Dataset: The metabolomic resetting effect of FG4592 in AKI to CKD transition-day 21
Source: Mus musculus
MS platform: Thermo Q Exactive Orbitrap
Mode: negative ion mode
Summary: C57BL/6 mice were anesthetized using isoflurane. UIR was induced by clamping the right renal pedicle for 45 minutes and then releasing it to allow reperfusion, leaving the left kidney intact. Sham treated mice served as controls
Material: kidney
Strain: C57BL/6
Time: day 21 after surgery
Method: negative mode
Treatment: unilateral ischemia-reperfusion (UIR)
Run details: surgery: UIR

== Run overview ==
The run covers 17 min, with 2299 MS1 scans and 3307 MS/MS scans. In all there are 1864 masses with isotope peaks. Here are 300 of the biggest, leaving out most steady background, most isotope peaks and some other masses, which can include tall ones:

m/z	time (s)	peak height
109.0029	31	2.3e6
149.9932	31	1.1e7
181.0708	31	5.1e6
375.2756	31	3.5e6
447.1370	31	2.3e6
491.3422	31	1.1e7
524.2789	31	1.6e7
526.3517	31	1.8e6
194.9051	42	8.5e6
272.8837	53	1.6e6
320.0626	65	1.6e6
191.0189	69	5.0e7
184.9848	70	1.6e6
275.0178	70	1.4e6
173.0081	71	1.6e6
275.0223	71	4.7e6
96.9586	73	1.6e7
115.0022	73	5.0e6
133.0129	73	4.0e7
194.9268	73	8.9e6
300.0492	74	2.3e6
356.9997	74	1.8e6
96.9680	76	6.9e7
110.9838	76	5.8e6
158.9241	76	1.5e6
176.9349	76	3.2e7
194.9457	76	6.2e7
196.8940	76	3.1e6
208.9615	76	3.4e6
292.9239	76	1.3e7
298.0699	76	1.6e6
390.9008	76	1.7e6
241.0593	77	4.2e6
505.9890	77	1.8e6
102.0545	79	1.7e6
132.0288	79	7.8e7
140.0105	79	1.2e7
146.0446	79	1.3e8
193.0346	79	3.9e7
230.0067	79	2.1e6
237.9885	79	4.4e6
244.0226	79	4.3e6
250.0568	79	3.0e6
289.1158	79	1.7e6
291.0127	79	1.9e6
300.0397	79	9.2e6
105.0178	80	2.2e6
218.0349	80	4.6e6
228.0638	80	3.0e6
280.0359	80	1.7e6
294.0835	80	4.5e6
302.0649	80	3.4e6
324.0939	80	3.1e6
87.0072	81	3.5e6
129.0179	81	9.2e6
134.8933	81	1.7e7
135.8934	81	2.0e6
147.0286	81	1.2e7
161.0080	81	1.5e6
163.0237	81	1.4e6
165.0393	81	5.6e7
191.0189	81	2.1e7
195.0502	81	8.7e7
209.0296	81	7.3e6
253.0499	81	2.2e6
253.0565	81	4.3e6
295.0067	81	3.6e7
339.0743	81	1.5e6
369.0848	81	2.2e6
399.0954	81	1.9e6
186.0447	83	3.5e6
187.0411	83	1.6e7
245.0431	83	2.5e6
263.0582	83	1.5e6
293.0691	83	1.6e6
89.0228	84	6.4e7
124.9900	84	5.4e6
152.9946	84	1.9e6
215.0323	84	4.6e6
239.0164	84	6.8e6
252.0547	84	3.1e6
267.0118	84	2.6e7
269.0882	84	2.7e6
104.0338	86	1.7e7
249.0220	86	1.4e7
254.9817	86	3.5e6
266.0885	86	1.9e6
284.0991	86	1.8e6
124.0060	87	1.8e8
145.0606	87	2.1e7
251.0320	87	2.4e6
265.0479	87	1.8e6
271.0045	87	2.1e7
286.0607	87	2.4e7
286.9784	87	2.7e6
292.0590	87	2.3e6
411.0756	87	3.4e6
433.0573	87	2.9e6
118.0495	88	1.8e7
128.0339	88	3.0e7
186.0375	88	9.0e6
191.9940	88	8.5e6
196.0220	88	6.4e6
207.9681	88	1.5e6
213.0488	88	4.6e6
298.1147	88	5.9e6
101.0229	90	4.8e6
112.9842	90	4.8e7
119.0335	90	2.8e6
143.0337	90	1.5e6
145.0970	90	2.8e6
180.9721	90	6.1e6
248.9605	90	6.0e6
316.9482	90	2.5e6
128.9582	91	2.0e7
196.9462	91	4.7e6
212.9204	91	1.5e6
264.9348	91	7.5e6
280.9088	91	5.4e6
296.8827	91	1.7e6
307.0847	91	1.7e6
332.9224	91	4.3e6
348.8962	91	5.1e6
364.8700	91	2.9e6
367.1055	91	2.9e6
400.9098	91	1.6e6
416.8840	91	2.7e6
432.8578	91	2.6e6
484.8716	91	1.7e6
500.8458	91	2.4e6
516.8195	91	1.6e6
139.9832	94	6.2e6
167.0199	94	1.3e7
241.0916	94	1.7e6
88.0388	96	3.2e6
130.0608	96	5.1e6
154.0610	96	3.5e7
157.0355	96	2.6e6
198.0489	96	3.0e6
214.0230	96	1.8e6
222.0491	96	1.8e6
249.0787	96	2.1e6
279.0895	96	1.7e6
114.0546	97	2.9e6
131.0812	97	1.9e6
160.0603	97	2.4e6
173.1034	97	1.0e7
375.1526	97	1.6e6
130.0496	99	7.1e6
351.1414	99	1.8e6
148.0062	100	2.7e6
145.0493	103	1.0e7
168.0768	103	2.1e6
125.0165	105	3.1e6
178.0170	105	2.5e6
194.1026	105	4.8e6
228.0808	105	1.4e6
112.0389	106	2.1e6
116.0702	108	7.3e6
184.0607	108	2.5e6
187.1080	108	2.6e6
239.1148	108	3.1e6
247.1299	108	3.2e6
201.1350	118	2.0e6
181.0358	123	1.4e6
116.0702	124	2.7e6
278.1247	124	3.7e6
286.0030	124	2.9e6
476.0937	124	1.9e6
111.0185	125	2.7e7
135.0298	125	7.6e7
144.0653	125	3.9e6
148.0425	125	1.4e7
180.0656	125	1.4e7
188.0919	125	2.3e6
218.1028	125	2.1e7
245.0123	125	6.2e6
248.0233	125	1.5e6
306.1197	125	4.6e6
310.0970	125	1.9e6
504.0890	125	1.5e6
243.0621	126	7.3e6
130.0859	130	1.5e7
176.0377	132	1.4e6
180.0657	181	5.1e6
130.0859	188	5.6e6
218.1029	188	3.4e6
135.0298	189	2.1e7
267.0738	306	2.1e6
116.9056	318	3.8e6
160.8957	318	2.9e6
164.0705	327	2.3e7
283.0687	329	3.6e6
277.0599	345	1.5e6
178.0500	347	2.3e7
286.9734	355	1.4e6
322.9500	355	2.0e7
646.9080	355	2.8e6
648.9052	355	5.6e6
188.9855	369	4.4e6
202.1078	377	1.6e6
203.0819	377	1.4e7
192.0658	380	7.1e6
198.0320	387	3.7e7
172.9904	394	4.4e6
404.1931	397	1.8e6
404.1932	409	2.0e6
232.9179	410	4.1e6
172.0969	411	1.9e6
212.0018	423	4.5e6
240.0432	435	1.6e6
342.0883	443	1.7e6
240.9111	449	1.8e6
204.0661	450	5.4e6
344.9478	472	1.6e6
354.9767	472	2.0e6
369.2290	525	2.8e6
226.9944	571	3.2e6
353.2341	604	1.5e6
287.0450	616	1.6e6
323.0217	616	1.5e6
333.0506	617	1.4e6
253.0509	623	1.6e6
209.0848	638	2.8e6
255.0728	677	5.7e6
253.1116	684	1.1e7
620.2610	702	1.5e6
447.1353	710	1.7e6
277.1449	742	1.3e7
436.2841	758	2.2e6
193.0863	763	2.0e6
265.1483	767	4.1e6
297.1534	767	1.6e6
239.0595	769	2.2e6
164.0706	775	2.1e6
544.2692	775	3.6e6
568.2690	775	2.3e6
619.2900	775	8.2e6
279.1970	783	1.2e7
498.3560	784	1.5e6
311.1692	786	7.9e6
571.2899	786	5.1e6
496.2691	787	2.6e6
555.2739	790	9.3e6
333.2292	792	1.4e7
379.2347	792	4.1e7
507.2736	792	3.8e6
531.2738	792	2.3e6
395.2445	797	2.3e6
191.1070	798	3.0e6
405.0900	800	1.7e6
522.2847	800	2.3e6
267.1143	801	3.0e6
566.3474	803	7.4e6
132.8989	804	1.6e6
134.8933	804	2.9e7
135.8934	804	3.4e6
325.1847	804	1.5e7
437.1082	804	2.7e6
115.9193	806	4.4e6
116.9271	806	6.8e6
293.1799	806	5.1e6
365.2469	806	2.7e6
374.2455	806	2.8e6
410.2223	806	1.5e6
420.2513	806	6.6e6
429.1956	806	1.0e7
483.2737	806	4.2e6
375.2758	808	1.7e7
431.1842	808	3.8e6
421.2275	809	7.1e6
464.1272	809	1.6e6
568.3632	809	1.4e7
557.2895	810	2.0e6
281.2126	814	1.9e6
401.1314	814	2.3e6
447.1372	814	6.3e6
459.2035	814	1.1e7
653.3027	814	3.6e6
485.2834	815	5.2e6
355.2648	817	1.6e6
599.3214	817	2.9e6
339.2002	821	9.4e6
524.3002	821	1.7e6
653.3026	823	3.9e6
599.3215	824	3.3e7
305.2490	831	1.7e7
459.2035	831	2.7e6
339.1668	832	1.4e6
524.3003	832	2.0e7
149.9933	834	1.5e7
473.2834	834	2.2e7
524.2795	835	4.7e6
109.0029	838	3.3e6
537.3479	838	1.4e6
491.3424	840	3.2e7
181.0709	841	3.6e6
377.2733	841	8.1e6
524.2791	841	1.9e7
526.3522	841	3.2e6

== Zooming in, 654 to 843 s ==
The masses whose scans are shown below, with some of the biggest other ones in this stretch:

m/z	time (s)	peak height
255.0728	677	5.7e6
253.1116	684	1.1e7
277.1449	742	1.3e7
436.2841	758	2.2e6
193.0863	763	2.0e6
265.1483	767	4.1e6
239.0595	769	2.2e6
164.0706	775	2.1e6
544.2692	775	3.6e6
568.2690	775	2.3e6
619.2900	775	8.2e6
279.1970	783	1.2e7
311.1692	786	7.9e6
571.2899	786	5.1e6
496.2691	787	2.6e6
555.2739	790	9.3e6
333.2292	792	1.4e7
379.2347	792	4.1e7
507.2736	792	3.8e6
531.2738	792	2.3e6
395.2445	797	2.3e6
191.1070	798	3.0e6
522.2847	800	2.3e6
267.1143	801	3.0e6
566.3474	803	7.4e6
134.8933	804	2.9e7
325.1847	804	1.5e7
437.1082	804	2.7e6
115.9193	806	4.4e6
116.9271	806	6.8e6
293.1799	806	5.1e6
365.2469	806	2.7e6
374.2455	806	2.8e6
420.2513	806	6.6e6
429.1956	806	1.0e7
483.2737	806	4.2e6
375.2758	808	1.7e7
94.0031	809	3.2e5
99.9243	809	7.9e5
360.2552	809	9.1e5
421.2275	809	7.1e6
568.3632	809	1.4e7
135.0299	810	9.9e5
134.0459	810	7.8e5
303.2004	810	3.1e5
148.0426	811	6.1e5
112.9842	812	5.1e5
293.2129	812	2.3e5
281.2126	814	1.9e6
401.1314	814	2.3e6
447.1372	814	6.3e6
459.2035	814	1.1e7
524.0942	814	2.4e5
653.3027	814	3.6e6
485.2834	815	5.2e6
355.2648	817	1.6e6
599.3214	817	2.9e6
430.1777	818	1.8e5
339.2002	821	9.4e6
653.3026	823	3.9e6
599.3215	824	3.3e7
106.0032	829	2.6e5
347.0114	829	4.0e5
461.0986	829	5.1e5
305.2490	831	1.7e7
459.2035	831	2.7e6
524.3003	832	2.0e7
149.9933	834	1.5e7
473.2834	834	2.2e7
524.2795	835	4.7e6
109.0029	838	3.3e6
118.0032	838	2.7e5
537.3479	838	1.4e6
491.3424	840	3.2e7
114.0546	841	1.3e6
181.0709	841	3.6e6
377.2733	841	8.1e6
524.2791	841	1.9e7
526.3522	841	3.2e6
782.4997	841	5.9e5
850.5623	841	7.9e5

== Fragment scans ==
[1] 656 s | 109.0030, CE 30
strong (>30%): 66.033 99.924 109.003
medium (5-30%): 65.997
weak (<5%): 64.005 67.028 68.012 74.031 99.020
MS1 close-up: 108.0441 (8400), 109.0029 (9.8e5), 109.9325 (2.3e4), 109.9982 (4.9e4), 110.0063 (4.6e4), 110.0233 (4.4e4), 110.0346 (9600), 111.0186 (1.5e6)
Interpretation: Ion formula probably C4HN2O2-. Possibly formed in the source.

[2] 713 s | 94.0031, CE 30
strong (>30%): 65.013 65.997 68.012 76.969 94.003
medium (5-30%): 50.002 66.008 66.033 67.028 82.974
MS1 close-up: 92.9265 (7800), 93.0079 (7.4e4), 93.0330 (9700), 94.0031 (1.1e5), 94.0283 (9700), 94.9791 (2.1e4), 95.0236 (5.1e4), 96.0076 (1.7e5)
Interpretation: Unknown.

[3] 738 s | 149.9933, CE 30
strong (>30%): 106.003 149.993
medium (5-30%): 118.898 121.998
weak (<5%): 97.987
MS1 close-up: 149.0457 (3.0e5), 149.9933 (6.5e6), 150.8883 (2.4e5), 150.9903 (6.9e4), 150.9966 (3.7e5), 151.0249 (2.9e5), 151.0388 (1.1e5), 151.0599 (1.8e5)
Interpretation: C5N3O3-; most likely C5HN3O3 as [M-H]-. No structure assigned. (p = 0.86).
Ranked candidates for C5HN3O3 [M-H]-: [1,3]oxazolo[5,4-d]pyrimidine-2,5-dione, O=C1N=CC2=NC(=O)OC2=N1 (0.06) | [1,2]oxazolo[3,4-d]pyridazine-3,7-dione, O=C1N=NC=C2C(=O)ON=C12 (0.05) | not listed (0.89)
Peak assignments: 106.003 C4N3O- loss of CO2 | 121.998 C4N3O2- loss of CO | 149.993 precursor

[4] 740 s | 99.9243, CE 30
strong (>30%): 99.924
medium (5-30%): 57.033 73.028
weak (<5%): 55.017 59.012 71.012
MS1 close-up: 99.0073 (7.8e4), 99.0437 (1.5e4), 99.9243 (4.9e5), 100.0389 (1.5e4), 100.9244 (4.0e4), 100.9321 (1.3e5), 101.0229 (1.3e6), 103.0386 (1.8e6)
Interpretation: Not annotated.

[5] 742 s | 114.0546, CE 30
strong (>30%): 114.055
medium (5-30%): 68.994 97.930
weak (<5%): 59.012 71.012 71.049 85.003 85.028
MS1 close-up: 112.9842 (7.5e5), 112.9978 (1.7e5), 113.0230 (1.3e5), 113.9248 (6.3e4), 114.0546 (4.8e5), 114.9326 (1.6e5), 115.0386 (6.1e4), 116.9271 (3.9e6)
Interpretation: Composition C5H8NO2-; not identified further.

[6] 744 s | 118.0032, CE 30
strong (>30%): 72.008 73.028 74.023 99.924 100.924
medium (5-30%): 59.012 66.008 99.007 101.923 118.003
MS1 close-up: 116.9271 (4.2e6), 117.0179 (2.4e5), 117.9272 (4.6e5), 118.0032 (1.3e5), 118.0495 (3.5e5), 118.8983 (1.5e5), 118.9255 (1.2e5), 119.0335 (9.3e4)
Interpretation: Not annotated. The spectrum may be mixed.

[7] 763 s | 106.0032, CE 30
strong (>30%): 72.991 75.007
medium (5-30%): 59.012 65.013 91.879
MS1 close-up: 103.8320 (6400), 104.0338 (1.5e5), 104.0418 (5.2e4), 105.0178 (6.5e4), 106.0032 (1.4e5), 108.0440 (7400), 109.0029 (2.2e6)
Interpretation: This mass peaks at the same time as that of scan 3, whose fragments include this mass, so it may be a piece broken off in the ion source. Going by this scan only: Unassigned.

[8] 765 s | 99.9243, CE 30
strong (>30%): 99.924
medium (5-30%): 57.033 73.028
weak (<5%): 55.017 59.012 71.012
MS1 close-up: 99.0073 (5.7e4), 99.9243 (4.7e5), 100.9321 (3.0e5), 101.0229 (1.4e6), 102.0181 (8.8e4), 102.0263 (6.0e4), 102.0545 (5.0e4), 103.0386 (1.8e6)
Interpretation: No confident match or formula.

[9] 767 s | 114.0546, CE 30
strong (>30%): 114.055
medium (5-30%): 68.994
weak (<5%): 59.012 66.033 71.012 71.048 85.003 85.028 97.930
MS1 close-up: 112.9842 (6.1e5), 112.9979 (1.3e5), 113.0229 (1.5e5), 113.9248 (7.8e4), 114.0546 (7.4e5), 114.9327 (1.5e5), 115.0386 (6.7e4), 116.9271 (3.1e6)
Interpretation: Composition C5H8NO2-; not identified further.

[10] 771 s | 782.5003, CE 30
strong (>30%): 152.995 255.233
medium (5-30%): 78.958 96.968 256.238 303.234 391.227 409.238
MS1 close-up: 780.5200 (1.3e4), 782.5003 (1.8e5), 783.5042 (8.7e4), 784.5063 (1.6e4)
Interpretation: Composition C42H73NO10P-; not identified further.

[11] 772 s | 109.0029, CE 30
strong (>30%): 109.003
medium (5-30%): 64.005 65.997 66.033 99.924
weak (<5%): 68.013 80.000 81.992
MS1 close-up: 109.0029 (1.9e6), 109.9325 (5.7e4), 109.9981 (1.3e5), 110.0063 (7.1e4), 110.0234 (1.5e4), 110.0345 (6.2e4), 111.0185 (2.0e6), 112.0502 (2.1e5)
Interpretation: Losses from the precursor: HNCO to 65.997.

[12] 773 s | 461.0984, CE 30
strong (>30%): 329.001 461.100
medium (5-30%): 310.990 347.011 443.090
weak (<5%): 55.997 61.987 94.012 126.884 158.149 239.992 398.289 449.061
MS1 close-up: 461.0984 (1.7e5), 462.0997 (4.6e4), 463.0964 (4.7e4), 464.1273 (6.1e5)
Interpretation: Candidate ion formulas, none certain: C21H21N2O8S-, score 0.10.

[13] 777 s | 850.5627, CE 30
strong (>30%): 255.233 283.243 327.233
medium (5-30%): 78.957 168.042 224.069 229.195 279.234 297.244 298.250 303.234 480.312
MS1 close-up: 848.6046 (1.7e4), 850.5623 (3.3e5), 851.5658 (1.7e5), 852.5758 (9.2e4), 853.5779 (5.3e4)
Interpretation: Composition C47H81NO10P-; not identified further. This scan alone may not settle the call.

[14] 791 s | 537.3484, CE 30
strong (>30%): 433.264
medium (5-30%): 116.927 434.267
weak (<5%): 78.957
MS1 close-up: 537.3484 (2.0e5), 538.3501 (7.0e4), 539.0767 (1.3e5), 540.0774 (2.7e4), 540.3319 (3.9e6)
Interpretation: Candidate ion formulas, none certain: C29H49N2O7-, score 0.11.

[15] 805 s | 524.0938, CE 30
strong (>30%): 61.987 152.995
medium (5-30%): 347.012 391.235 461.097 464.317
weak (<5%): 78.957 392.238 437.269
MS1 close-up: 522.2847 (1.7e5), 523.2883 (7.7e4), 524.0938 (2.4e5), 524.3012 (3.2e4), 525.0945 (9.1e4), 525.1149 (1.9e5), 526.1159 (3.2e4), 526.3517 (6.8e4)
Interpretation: Candidate ion formulas, none certain: C22H23NO12P-, score 0.21.

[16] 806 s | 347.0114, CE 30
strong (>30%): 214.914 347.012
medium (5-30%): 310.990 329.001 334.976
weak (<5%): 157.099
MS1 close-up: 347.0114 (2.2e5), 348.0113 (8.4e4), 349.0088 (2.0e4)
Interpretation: Losses from the precursor: H2O to 329.001, 2 H2O to 310.990.

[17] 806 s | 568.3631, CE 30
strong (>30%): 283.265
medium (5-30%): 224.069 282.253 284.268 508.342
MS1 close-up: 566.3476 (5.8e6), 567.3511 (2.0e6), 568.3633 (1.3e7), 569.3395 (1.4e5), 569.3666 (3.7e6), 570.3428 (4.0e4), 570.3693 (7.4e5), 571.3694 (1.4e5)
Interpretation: Composition C27H55NO9P-; not identified further.

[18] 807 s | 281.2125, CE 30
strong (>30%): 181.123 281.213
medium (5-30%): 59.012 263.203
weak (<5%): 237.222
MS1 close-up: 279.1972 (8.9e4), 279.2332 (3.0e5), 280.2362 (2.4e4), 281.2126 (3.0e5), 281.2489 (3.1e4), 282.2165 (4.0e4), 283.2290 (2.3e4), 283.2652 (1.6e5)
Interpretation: Candidate ion formulas, none certain: C17H29O3-, score 0.90. The first would be C17H30O3 as [M-H]-. Under C17H29O3-: fragments: 237.222 C16H29O-, 181.123 C11H17O2-, 59.012 C2H3O2-.

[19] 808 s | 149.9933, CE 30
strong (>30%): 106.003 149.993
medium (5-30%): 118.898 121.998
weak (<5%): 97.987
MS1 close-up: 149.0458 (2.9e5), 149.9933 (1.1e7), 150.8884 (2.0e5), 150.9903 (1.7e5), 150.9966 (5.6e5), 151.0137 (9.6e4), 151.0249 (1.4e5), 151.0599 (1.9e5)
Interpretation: C5N3O3-; most likely C5HN3O3 as [M-H]-. No structure assigned. (p = 0.86).
Ranked candidates for C5HN3O3 [M-H]-: [1,3]oxazolo[5,4-d]pyrimidine-2,5-dione, O=C1N=CC2=NC(=O)OC2=N1 (0.06) | [1,2]oxazolo[3,4-d]pyridazine-3,7-dione, O=C1N=NC=C2C(=O)ON=C12 (0.05) | not listed (0.89)
Peak assignments: 106.003 C4N3O- loss of CO2 | 121.998 C4N3O2- loss of CO | 149.993 precursor

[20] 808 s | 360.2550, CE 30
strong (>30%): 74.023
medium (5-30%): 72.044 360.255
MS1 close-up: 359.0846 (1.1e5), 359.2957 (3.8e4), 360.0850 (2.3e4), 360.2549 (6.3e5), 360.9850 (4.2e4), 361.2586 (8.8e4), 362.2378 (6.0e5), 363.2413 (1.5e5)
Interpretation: Candidate ion formulas, none certain: C22H34NO3-, score 0.49. Low-mass fragments fit 74.023 C2H4NO2-, 72.044 C3H6NO-.

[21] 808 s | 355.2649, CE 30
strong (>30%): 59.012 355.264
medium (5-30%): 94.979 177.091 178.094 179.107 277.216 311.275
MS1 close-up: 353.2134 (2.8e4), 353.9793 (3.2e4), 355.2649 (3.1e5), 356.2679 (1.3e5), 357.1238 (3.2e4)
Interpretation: Candidate ion formulas, none certain: C21H39O2S-, score 0.65. The first would be C21H40O2S as [M-H]-. Under C21H39O2S-: assigned ions: 311.275 C20H39S-, 179.107 C11H15O2-, 59.012 C2H3O2-. Losses from the precursor: CO2 to 311.275, C6H6 to 277.216.

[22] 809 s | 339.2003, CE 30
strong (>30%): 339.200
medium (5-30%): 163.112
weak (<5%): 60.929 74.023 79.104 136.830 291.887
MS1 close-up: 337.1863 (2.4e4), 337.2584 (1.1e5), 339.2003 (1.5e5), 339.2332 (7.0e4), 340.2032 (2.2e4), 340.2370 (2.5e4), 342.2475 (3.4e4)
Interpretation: Candidate ion formulas, none certain: C15H31O8-, score 0.63.

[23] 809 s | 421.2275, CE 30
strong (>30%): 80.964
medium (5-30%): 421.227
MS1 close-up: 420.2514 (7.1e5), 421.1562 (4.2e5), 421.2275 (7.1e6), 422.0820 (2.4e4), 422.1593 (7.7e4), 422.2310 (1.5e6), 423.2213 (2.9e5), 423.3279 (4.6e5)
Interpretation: Ion formula probably C20H37O7S-. (p = 0.73). Likely class: Fatty Acyls.
Ranked candidates for C20H38O7S [M-H]-: Docusate, CCCCC(CC)COC(=O)CC(C(=O)OCC(CC)CCCC)S(=O)(=O)O (0.21) | 1,4-dioctoxy-1,4-dioxobutane-2-sulfonic acid, CCCCCCCCOC(=O)CC(C(=O)OCCCCCCCC)S(=O)(=O)O (0.05) | not listed (0.74)
Peak assignments: 80.964 HO3S-

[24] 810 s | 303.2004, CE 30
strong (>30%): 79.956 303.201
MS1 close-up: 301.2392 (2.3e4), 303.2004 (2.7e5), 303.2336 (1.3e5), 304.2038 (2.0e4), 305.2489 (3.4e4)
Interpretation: Candidate ion formulas, none certain: C16H31O3S-, score 0.20.

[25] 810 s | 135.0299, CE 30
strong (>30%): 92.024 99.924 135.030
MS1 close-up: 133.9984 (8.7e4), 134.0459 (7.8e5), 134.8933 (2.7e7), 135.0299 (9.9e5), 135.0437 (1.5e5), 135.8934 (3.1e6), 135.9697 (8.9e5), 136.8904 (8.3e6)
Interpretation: Ion formula probably C5H3N4O-. The spectrum may be mixed.

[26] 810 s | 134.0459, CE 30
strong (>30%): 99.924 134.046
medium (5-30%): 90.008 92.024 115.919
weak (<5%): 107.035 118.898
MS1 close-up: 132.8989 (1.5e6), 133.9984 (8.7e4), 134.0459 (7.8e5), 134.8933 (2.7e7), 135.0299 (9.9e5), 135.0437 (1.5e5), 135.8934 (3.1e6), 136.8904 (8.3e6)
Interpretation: Composition C5H4N5-; not identified further.

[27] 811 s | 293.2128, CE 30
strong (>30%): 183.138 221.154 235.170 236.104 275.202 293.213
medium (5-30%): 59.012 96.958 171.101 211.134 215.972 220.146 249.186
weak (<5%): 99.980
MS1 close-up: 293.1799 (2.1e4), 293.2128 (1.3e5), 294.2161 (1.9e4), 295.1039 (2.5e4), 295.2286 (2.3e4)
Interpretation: Candidate ion formulas, none certain: C15H33O3S-, score 0.08. Losses from the precursor: H2O to 275.202. Low-mass fragments fit 59.012 C2H3O2-.

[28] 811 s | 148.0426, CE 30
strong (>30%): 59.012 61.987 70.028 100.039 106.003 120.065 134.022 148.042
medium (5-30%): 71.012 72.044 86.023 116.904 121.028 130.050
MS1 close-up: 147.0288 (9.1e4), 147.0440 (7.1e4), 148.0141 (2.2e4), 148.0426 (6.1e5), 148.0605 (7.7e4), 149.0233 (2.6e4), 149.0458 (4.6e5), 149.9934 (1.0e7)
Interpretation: Losses from the precursor: CH4S to 100.039. Low-mass fragments fit 86.023 C3H4NO2-, 72.044 C3H6NO-, 71.012 C3H3O2-, 70.028 C3H4NO-, 59.012 C2H3O2-.

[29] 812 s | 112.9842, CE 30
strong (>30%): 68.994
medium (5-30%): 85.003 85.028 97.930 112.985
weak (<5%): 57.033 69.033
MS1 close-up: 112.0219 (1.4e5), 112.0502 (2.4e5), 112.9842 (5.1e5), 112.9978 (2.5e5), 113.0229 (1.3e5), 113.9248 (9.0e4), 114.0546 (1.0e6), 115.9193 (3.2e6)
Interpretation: Likely Trifluoroacetic acid, O=C(O)C(F)(F)F (C2HF3O2, [M-H]-). (p = 0.77). Likely class: Carboxylic acids and derivatives. This scan alone may not settle the call.
Ranked candidates for C2HF3O2 [M-H]-: Trifluoroacetic acid, O=C(O)C(F)(F)F (0.77) | not listed (0.23)
Peak assignments: 68.994 CF3- loss of CO2 | 112.985 precursor

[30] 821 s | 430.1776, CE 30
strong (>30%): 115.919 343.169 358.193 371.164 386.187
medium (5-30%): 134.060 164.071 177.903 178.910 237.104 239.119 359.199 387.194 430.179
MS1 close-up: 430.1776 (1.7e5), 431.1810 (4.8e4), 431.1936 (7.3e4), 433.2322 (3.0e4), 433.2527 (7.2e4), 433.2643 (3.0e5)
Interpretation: Candidate ion formulas, none certain: C23H29NO5P-, score 0.40; C22H28N3O4S-, score 0.21. Losses from the precursor: CO2 to 386.187.

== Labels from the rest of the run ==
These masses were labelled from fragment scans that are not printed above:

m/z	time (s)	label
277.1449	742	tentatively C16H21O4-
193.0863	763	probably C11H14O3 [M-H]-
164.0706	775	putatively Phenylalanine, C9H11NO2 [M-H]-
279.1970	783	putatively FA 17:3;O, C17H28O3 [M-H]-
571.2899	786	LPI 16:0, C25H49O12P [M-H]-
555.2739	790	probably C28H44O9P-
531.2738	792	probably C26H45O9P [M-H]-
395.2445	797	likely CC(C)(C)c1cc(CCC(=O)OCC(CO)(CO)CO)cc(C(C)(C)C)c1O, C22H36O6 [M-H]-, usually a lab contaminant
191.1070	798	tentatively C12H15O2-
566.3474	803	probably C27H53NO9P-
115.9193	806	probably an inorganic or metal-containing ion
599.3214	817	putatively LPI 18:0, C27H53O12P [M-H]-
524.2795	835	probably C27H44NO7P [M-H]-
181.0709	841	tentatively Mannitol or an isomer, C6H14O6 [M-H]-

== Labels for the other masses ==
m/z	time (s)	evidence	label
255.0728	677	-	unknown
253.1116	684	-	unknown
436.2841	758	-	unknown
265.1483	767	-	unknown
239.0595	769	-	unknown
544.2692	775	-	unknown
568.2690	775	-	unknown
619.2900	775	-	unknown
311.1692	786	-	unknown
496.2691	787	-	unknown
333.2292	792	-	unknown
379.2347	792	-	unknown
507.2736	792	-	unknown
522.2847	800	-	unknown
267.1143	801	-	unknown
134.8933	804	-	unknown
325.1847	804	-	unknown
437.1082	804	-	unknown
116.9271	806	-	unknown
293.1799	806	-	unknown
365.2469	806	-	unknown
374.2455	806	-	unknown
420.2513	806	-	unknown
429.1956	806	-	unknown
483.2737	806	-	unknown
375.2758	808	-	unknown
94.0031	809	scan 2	unknown
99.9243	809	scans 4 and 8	unknown
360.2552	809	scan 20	unknown
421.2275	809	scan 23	tentatively C20H37O7S-
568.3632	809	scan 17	probably C27H55NO9P-
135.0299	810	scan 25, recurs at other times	tentatively C5H3N4O- (the spectrum may be mixed) (perhaps background, or a peak's tail)
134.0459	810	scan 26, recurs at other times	probably C5H4N5- (perhaps background, or a peak's tail)
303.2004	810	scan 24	unknown
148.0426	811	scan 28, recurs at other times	unknown (perhaps background, or a peak's tail)
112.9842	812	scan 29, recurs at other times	likely Trifluoroacetic acid, C2HF3O2 [M-H]-, usually a lab contaminant (perhaps background, or a peak's tail)
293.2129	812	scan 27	unknown
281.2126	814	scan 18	unknown
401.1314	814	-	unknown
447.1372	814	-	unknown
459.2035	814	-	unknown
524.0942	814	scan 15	unknown
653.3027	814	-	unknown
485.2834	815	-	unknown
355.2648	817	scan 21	unknown
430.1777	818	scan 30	unknown
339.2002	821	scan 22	unknown
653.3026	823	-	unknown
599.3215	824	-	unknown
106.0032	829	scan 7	unknown
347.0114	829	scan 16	unknown
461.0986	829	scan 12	unknown
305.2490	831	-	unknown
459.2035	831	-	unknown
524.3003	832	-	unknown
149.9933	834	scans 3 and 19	probably C5HN3O3 [M-H]-
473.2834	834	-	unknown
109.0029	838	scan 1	tentatively C4HN2O2-
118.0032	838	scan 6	unknown
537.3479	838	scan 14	unknown
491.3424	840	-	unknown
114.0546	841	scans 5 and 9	probably C5H8NO2-
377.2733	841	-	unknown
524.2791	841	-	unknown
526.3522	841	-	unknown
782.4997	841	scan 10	probably C42H73NO10P-
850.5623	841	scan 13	probably C47H81NO10P-